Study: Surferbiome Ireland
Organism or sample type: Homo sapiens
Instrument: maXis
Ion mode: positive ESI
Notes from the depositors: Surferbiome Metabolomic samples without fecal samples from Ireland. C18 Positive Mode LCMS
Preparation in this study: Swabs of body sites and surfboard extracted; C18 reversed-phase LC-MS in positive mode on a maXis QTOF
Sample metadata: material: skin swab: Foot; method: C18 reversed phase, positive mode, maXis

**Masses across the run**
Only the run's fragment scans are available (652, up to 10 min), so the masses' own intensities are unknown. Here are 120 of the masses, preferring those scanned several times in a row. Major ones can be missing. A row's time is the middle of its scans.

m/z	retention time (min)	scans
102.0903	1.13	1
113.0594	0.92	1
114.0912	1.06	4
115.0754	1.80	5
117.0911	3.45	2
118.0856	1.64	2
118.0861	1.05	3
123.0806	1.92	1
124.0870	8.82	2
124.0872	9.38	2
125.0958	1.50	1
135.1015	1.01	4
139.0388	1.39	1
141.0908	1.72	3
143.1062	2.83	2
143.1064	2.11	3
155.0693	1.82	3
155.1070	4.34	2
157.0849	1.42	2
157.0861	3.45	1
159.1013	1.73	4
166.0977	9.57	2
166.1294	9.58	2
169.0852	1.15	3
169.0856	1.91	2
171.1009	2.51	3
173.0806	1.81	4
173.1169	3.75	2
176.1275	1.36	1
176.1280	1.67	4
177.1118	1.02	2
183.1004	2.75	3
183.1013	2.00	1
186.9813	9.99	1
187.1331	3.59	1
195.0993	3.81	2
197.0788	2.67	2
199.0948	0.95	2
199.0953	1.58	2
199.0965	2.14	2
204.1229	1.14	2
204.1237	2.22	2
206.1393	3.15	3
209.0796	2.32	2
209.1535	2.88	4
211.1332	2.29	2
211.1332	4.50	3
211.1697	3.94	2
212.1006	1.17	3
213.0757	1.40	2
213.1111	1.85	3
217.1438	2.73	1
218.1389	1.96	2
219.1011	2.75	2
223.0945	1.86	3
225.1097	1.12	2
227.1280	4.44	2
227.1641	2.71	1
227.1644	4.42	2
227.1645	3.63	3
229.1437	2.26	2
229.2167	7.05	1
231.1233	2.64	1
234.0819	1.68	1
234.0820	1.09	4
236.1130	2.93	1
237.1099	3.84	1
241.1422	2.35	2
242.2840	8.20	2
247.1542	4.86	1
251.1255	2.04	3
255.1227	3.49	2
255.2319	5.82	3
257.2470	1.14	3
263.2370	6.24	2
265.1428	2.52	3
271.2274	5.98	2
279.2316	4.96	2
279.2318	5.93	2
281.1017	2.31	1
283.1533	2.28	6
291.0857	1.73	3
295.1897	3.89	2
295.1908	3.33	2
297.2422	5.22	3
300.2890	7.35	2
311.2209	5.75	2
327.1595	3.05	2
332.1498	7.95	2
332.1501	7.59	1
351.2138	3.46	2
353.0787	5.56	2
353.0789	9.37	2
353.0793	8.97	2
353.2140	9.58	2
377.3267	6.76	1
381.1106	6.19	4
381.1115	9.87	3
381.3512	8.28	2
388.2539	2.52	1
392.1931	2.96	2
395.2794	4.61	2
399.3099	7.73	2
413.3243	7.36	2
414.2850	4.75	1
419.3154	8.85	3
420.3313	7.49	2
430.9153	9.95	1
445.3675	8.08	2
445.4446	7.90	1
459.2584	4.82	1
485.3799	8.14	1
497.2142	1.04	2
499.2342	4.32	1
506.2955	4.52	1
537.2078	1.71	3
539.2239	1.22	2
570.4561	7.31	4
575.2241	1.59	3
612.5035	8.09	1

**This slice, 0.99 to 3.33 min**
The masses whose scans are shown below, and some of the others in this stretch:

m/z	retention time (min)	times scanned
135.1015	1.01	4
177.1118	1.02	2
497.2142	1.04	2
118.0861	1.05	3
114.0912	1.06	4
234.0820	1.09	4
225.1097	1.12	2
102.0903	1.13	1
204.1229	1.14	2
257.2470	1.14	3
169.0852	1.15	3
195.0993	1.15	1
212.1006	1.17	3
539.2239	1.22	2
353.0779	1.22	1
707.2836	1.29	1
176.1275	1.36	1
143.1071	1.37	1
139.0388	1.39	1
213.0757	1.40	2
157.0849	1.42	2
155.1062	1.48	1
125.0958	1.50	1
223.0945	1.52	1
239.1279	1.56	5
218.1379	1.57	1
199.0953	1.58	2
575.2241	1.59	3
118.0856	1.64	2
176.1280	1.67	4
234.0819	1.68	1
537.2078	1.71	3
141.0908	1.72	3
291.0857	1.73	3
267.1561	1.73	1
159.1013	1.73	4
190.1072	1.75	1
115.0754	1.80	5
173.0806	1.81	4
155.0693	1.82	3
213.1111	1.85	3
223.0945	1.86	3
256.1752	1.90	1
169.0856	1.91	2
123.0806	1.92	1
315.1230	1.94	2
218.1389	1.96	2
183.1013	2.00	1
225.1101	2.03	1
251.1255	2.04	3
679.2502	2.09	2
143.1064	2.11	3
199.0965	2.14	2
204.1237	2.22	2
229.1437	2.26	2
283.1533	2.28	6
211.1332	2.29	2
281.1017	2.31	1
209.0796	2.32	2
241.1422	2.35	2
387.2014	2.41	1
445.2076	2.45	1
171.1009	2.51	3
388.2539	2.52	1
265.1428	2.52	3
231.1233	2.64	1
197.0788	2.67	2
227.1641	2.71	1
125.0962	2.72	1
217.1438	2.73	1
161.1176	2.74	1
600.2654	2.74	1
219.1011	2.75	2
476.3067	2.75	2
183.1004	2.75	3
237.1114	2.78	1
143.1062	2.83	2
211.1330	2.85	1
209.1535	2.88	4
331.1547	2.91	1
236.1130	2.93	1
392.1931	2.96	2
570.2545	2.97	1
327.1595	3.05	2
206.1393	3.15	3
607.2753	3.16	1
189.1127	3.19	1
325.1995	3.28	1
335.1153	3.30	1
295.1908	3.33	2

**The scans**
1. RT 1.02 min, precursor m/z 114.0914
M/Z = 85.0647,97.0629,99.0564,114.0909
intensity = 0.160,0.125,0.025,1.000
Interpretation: Composition C6H12NO+; not identified further. (p = 0.99).
Peak assignments: 85.0647 C5H9O+ loss of CH3N | 114.0909 C6H12NO+ (precursor)

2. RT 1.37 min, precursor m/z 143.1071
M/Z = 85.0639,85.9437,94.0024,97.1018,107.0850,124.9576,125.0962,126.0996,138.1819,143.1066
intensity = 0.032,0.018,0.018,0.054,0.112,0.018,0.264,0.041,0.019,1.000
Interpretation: Composition C8H15O2+; not identified further. (p = 1.00).
Peak assignments: 85.0639 C5H9O+ loss of C3H6O | 97.1018 C7H13+ loss of CH2O2 | 107.0850 C8H11+ loss of 2 H2O | 125.0962 C8H13O+ loss of H2O | 143.1066 C8H15O2+ (precursor)
Structure candidates for C8H14O2 [M+H]+, most likely first: gamma-Octanolactone, CCCCC1CCC(=O)O1 9% | (5-ethenyl-2-methyloxolan-2-yl)methanol, C=CC1CCC(C)(CO)O1 7% | 3,4-diethyloxolan-2-one, CCC1COC(=O)C1CC 6% | 3-Butyldihydrofuran-2(3H)-one, CCCCC1CCOC1=O 3% | something else 75%

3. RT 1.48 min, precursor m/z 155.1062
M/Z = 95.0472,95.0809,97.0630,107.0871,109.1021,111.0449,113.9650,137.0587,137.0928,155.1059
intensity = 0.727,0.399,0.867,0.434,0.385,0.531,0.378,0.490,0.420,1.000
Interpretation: Best ion formula, uncertain: C9H15O2+. Much of the strong signal is not assigned to this ion.

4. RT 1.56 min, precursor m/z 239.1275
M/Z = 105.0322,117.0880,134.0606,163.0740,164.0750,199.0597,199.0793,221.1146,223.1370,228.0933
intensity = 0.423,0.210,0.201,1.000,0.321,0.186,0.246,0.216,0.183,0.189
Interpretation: C13H19O4+; most likely C13H18O4 as [M+H]+. No structure assigned. Much of the strong signal is not assigned to this ion.

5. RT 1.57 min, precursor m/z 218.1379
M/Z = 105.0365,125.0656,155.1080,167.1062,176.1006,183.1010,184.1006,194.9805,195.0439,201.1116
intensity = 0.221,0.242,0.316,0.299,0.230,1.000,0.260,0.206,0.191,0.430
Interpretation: Composition C10H20NO4+; not identified further. A better scan would help confirm this. Much of the strong signal is not assigned to this ion.

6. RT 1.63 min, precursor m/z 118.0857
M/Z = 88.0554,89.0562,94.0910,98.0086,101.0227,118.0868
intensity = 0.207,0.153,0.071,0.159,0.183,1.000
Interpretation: Best ion formula, uncertain: C5H12NO2+. A better scan would help confirm this.

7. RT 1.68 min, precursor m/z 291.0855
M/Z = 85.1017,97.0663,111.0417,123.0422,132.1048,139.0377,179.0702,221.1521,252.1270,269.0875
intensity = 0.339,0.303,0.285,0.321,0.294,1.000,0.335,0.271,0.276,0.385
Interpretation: Best ion formula, uncertain: C15H15O6+. A better scan would help confirm this. Much of the strong signal is not assigned to this ion.

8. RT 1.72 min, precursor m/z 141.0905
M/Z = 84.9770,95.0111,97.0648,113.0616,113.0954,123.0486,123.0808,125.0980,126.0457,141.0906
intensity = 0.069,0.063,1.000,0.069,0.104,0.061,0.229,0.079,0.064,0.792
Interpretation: Composition C8H13O2+; not identified further. A better scan would help confirm this. (p = 0.95).
Peak assignments: 97.0648 C6H9O+ loss of C2H4O | 113.0954 C7H13O+ loss of CO | 123.0808 C8H11O+ loss of H2O | 141.0906 C8H13O2+ (precursor)

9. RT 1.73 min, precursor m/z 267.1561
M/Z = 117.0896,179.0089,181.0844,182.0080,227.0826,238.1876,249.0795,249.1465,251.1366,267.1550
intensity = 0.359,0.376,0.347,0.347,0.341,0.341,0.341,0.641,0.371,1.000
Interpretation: Best ion formula, uncertain: C13H24NaO4+. A better scan would help confirm this.

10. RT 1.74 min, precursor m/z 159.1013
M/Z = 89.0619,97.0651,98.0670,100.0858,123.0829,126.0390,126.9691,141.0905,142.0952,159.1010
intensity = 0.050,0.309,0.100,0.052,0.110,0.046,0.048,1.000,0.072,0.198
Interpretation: C8H15O3+; most likely C8H14O3 as [M+H]+. No structure assigned. A better scan would help confirm this. (p = 0.81).
Peak assignments: 97.0651 C6H9O+ loss of C2H6O2 | 141.0905 C8H13O2+ loss of H2O | 159.1010 C8H15O3+ (precursor)

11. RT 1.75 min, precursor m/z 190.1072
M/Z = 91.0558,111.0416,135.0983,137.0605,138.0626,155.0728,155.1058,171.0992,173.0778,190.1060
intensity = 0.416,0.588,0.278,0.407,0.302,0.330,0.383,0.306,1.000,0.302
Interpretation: Best ion formula, uncertain: C8H16NO4+. Much of the strong signal is not assigned to this ion.

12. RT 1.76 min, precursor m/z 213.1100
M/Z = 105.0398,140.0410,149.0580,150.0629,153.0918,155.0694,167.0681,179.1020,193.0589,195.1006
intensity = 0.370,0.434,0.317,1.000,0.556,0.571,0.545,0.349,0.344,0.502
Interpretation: Best ion formula, uncertain: C9H18NaO4+. This spectrum alone may not be enough to confirm it. Much of the strong signal is not assigned to this ion.

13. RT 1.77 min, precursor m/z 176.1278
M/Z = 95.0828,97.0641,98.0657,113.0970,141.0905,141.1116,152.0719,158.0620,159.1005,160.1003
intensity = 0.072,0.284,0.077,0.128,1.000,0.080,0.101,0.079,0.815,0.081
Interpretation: Comes out with scan 10, and the two masses fit one molecule, C8H14O3, as [M+H]+ there and [M+NH4]+ here. The ion is then C8H18NO3+.
Peak assignments: 97.0641 C6H9O+ | 113.0970 C7H13O+ loss of CH5NO2 | 141.0905 C8H13O2+ loss of H2O + NH3

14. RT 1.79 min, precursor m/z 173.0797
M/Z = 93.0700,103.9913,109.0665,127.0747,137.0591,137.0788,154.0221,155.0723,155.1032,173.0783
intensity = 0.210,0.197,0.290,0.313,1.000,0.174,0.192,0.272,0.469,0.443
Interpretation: Neutral losses: 2 H2O to 137.0591, CH2O2 to 127.0747. Low-mass fragments fit 93.0700 C7H9+. Formula: undetermined. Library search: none.

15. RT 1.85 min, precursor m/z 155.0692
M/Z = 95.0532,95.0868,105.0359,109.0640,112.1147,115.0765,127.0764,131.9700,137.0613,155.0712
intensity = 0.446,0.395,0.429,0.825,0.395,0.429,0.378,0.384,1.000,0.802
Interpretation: Neutral losses: CH2O2 to 109.0640. Formula: undetermined. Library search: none.

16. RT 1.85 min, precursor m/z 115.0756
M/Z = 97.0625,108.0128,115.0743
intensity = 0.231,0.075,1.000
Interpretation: Composition C6H11O2+; not identified further. A better scan would help confirm this.

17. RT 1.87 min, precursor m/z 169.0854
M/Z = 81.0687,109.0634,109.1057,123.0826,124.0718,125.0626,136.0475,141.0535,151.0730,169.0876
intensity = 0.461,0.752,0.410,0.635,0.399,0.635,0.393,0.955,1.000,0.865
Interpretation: Composition C9H13O3+; not identified further. A better scan would help confirm this.

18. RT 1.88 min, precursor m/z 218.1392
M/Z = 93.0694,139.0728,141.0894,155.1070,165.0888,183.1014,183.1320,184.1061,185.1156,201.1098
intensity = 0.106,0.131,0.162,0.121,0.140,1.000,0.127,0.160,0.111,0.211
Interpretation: Composition C10H20NO4+; not identified further. (p = 0.99).
Peak assignments: 93.0694 C7H9+ | 155.1070 C9H15O2+ loss of CH5NO2 | 183.1014 C10H15O3+ loss of H2O + NH3

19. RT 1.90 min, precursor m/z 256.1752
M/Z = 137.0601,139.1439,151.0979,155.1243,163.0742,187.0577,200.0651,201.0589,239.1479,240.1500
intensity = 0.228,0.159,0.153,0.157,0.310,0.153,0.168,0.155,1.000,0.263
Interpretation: Neutral losses: NH3 to 239.1479. Formula: undetermined. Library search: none.

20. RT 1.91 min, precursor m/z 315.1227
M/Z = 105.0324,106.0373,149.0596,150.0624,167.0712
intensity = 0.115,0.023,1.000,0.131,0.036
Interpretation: Tentatively Diethylene glycol dibenzoate, O=C(OCCOCCOC(=O)c1ccccc1)c1ccccc1 or a related isomer (C18H18O5, [M+H]+). A better scan would help confirm this. (p = 0.68).
Peak assignments: 149.0596 C9H9O2+
Structure candidates for C18H18O5 [M+H]+, most likely first: Diethylene glycol dibenzoate, O=C(OCCOCCOC(=O)c1ccccc1)c1ccccc1 31% | something else 69%

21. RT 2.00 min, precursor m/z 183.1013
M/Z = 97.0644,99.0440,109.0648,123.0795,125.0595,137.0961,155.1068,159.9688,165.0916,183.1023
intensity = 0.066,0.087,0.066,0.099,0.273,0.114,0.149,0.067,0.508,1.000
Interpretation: Composition C10H15O3+; not identified further. (p = 1.00).
Peak assignments: 97.0644 C6H9O+ loss of C4H6O2 | 99.0440 C5H7O2+ loss of C5H8O | 109.0648 C7H9O+ loss of C3H6O2 | 123.0795 C8H11O+ loss of C2H4O2 | 125.0595 C7H9O2+ loss of C3H6O | 137.0961 C9H13O+ loss of CH2O2 | 155.1068 C9H15O2+ loss of CO | 165.0916 C10H13O2+ loss of H2O | 183.1023 C10H15O3+ (precursor)

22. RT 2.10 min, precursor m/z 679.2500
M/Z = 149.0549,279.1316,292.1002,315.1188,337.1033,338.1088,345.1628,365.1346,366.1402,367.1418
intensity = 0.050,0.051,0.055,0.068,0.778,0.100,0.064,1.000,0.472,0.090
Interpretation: Ranked ion formulas (unconfirmed): C33H40N2NaO12+, score 0.09. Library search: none.

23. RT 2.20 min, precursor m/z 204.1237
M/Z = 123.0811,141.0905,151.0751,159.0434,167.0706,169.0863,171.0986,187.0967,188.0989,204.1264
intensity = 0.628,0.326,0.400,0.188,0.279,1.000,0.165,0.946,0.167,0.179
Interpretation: Composition C9H18NO4+; not identified further. (p = 0.99).
Peak assignments: 123.0811 C8H11O+ | 141.0905 C8H13O2+ loss of CH5NO2 | 151.0751 C9H11O2+ loss of 2 H2O + NH3 | 169.0863 C9H13O3+ loss of H2O + NH3 | 187.0967 C9H15O4+ loss of NH3

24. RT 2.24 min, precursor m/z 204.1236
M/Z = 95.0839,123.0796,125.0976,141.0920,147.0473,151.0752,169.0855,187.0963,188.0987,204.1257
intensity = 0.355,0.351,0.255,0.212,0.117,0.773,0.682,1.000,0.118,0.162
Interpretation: Composition C9H18NO4+; not identified further. (p = 0.99).
Peak assignments: 123.0796 C8H11O+ | 141.0920 C8H13O2+ loss of CH5NO2 | 151.0752 C9H11O2+ loss of 2 H2O + NH3 | 169.0855 C9H13O3+ loss of H2O + NH3 | 187.0963 C9H15O4+ loss of NH3

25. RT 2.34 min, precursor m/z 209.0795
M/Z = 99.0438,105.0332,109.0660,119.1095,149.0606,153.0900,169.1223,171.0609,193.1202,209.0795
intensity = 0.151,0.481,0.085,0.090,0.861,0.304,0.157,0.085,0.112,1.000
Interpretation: Best ion formula, uncertain: C9H14NaO4+. A better scan would help confirm this. (p = 0.82).
Peak assignments: 99.0438 C5H7O2+ | 105.0332 C7H5O+ | 149.0606 C9H9O2+ | 209.0795 C9H14NaO4+ (precursor)

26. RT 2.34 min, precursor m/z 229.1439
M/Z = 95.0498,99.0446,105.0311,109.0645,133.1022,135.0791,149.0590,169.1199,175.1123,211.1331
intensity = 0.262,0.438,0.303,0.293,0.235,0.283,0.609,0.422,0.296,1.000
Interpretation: C12H21O4+; most likely C12H20O4 as [M+H]+. No structure assigned. (p = 0.93).
Peak assignments: 95.0498 C6H7O+ | 99.0446 C5H7O2+ | 109.0645 C7H9O+ | 133.1022 C10H13+ | 149.0590 C9H9O2+ | 175.1123 C12H15O+ loss of 3 H2O | 211.1331 C12H19O3+ loss of H2O

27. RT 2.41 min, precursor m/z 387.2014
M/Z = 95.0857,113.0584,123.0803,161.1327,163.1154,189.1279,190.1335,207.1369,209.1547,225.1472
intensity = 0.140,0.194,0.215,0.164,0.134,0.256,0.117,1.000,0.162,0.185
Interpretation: C19H31O8+; most likely C19H30O8 as [M+H]+. No structure assigned. (p = 0.92).
Peak assignments: 95.0857 C7H11+ | 123.0803 C8H11O+ | 161.1327 C12H17+ | 189.1279 C13H17O+ | 207.1369 C13H19O2+ | 209.1547 C13H21O2+ | 225.1472 C13H21O3+

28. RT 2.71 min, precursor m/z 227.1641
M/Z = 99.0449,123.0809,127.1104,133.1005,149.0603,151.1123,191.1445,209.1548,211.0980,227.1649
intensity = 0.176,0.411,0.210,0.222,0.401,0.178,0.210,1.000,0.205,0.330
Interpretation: Composition C13H23O3+; not identified further. (p = 0.96).
Peak assignments: 99.0449 C5H7O2+ | 123.0809 C8H11O+ | 133.1005 C10H13+ | 151.1123 C10H15O+ loss of C3H8O2 | 209.1548 C13H21O2+ loss of H2O | 227.1649 C13H23O3+ (precursor)

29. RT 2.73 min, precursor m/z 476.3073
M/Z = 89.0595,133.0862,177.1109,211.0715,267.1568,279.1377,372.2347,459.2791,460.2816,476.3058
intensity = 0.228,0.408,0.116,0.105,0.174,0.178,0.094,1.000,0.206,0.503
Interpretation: decaethylene glycol, OCCOCCOCCOCCOCCOCCOCCOCCOCCOCCO; C20H42O11, [M+NH4]+. No standard was run. (p = 0.99).
Peak assignments: 89.0595 C4H9O2+ | 133.0862 C6H13O3+ | 459.2791 C20H43O11+ loss of NH3 | 476.3058 C20H46NO11+ (precursor)
Structure candidates for C20H42O11 [M+NH4]+, most likely first: decaethylene glycol, OCCOCCOCCOCCOCCOCCOCCOCCOCCOCCO 99% | something else 1%

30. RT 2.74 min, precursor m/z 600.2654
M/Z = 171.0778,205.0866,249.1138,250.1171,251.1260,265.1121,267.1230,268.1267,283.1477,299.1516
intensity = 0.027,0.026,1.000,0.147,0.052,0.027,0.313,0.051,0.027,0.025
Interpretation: Tentative: Lyoniresinol 9'-glucoside (C28H38O13, [M+NH4]+), COc1cc(C2c3c(cc(OC)c(O)c3OC)CC(CO)C2COC2OC(CO)C(O)C(O)C2O)cc(OC)c1O, or a close isomer. Ambiguous: COc1cc(C2c3cc(OC)c(OC4OC(CO)C(O)C(O)C4O)c(OC)c3CC(CO)C2CO)cc(OC)c1O fits too.
Peak assignments: 205.0866 C12H13O3+ | 249.1138 C14H17O4+ | 267.1230 C14H19O5+

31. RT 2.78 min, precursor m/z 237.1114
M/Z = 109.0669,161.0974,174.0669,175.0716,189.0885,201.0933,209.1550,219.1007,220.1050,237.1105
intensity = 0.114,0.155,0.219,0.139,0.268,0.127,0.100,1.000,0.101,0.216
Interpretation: Best ion formula, uncertain: C13H17O4+. This ion alone may not settle the call. (p = 0.76).
Peak assignments: 174.0669 C11H10O2+• | 219.1007 C13H15O3+ loss of H2O | 237.1105 C13H17O4+ (precursor)

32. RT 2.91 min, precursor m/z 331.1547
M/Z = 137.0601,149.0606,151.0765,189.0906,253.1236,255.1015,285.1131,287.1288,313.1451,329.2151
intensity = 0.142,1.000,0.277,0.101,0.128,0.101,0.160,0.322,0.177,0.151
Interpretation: C19H23O5+; most likely C19H22O5 as [M+H]+. No structure assigned. (p = 0.84).
Peak assignments: 137.0601 C8H9O2+ | 149.0606 C9H9O2+ | 189.0906 C12H13O2+ | 253.1236 C17H17O2+ loss of C2H6O3 | 255.1015 C16H15O3+ loss of C3H8O2 | 285.1131 C17H17O4+ loss of C2H6O | 287.1288 C17H19O4+ loss of C2H4O | 313.1451 C19H21O4+ loss of H2O

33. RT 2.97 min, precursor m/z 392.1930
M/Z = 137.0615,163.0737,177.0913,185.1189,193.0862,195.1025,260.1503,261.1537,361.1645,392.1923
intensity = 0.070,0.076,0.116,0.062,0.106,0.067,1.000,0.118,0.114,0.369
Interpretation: C18H26N5O5+; most likely C18H25N5O5 as [M+H]+. No structure assigned. A better scan would help confirm this. (p = 0.89).
Peak assignments: 177.0913 C11H13O2+ | 193.0862 C11H13O3+ | 195.1025 C11H15O3+ | 260.1503 C13H18N5O+ | 392.1923 C18H26N5O5+ (precursor)
Structure candidates for C18H25N5O5 [M+H]+, most likely first: CCCCCC(O)c1cnc2c3ncn(C4OC(CO)C(O)C4O)c3ncn12 (in silico) 16% | CCCCCC(O)C#Cc1nc(N)c2ncn(C3OC(CO)C(O)C3O)c2n1 9% | something else 75%

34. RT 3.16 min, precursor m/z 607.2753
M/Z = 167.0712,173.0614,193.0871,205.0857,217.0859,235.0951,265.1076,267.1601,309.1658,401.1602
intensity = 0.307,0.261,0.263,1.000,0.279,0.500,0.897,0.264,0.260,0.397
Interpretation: C31H43O12+; most likely C31H42O12 as [M+H]+. No structure assigned. (p = 0.75).
Peak assignments: 167.0712 C9H11O3+ | 193.0871 C11H13O3+ | 205.0857 C12H13O3+ | 217.0859 C13H13O3+ | 235.0951 C13H15O4+ | 265.1076 C14H17O5+ | 267.1601 C15H23O4+ | 401.1602 C22H25O7+

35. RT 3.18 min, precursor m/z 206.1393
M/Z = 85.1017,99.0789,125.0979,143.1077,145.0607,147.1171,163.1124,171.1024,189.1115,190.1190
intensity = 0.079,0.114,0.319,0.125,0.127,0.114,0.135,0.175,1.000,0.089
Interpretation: Composition C9H20NO4+; not identified further. (p = 0.91).
Peak assignments: 85.1017 C6H13+ | 171.1024 C9H15O3+ loss of H2O + NH3 | 189.1115 C9H17O4+ loss of NH3

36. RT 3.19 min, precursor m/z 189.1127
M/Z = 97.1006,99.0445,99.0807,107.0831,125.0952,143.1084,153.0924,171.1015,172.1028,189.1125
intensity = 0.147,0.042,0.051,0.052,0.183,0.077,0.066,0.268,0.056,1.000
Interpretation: Tentatively Azelaic acid, O=C(O)CCCCCCCC(=O)O (C9H16O4, [M+H]+). A better scan would help confirm this. (p = 0.64).
Peak assignments: 97.1006 C7H13+ loss of C2H4O4 | 99.0445 C5H7O2+ loss of C4H10O2 | 99.0807 C6H11O+ loss of C3H6O3 | 125.0952 C8H13O+ loss of CH2O2 + H2O | 171.1015 C9H15O3+ loss of H2O | 189.1125 C9H17O4+ (precursor)
Structure candidates for C9H16O4 [M+H]+, most likely first: Azelaic acid, O=C(O)CCCCCCCC(=O)O 64% | something else 36%

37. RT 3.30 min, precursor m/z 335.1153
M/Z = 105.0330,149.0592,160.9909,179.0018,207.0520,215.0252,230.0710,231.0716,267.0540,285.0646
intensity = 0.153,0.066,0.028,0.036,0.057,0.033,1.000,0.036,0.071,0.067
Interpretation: Reads as metal adduct ion. (p = 0.66)

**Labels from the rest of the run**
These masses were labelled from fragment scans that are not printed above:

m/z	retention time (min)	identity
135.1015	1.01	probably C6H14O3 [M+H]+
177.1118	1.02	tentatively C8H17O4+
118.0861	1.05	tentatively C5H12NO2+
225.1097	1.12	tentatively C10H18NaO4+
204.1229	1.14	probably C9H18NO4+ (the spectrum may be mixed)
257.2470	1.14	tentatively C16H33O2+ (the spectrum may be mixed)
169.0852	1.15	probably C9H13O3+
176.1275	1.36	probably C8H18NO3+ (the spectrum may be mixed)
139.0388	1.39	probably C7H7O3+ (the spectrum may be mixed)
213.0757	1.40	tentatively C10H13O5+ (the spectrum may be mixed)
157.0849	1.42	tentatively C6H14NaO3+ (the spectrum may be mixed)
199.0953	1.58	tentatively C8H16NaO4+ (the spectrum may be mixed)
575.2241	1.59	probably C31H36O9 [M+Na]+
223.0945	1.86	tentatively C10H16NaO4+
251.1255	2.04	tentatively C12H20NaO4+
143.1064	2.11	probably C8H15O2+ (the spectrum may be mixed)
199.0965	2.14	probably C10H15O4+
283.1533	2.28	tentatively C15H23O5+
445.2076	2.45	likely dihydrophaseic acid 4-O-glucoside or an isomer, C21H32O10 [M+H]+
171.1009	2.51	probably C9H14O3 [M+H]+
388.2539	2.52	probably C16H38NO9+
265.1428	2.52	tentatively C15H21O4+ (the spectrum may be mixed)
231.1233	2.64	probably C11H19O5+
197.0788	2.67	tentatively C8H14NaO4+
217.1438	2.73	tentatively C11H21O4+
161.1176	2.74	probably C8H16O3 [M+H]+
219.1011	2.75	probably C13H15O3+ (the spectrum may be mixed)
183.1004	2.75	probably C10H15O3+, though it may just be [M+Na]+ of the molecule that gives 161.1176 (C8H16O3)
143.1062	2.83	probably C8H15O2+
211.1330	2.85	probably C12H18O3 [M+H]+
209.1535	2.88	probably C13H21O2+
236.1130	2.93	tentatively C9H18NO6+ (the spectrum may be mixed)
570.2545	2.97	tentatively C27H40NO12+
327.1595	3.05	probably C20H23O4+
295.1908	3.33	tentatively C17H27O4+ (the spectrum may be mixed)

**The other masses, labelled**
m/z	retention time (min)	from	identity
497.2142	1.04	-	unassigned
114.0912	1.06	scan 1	C6H12NO+
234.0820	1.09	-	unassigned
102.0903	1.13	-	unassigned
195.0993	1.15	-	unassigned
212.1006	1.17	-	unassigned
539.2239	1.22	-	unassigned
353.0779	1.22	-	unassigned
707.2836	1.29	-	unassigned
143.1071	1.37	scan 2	C8H15O2+
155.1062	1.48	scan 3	tentatively C9H15O2+ (the spectrum may be mixed)
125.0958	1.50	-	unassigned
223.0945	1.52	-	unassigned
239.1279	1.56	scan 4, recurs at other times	probably C13H18O4 [M+H]+ (the spectrum may be mixed) (perhaps background, or a peak's tail)
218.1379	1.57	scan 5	probably C10H20NO4+ (the spectrum may be mixed)
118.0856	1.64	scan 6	tentatively C5H12NO2+
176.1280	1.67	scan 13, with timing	probably [M+NH4]+ of the molecule that gives 159.1013 (C8H14O3)
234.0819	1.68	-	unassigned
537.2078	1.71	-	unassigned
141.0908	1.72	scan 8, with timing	probably [M+H-H2O]+ of the molecule that gives 159.1013 (C8H14O3)
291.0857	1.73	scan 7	tentatively C15H15O6+ (the spectrum may be mixed)
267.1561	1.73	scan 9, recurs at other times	tentatively C13H24NaO4+ (perhaps background, or a peak's tail)
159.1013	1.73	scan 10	probably C8H14O3 [M+H]+
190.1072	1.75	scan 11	tentatively C8H16NO4+ (the spectrum may be mixed)
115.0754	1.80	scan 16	probably C6H11O2+
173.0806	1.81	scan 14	unassigned
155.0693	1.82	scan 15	unassigned
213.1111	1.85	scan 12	tentatively C9H18NaO4+ (the spectrum may be mixed)
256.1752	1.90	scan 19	unassigned
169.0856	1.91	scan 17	probably C9H13O3+
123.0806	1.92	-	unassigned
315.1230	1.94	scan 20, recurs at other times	tentatively Diethylene glycol dibenzoate or an isomer, C18H18O5 [M+H]+, usually a lab contaminant (perhaps background, or a peak's tail)
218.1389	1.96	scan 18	C10H20NO4+
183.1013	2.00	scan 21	C10H15O3+
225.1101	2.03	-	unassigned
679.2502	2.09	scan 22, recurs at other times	unassigned (perhaps background, or a peak's tail)
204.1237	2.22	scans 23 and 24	C9H18NO4+
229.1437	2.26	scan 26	probably C12H20O4 [M+H]+
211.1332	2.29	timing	probably [M+H-H2O]+ of the molecule that gives 229.1437 (C12H20O4)
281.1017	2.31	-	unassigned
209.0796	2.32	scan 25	tentatively C9H14NaO4+
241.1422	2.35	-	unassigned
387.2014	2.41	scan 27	probably C19H30O8 [M+H]+
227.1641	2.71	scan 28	C13H23O3+
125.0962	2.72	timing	probably [M+H-2H2O]+ of the molecule that gives 161.1176 (C8H16O3)
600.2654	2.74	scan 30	tentatively Lyoniresinol 9'-glucoside or an isomer, C28H38O13 [M+NH4]+
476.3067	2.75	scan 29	decaethylene glycol, C20H42O11 [M+NH4]+, usually a lab contaminant
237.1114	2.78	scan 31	tentatively C13H17O4+
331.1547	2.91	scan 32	probably C19H22O5 [M+H]+
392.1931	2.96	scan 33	probably C18H25N5O5 [M+H]+
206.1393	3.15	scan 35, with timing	probably [M+NH4]+ of the molecule that gives 189.1127 (tentatively Azelaic acid)
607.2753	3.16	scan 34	probably C31H42O12 [M+H]+
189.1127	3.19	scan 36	tentatively Azelaic acid, C9H16O4 [M+H]+
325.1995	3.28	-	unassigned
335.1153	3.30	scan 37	probably a metal adduct ion

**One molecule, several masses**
- At 1.73 min, 3 masses probably come from one molecule, C8H14O3: 159.1013 [M+H]+, 176.1280 [M+NH4]+ and 141.0908 [M+H-H2O]+.
- At 2.26 min, 2 masses probably come from one molecule, C12H20O4: 229.1437 [M+H]+ and 211.1332 [M+H-H2O]+.
- At 2.74 min, 2 masses probably come from one molecule, C8H16O3: 161.1176 [M+H]+ and 125.0962 [M+H-2H2O]+.
- At 3.19 min, 2 masses probably come from one molecule, tentatively Azelaic acid (C9H16O4): 189.1127 [M+H]+ and 206.1393 [M+NH4]+.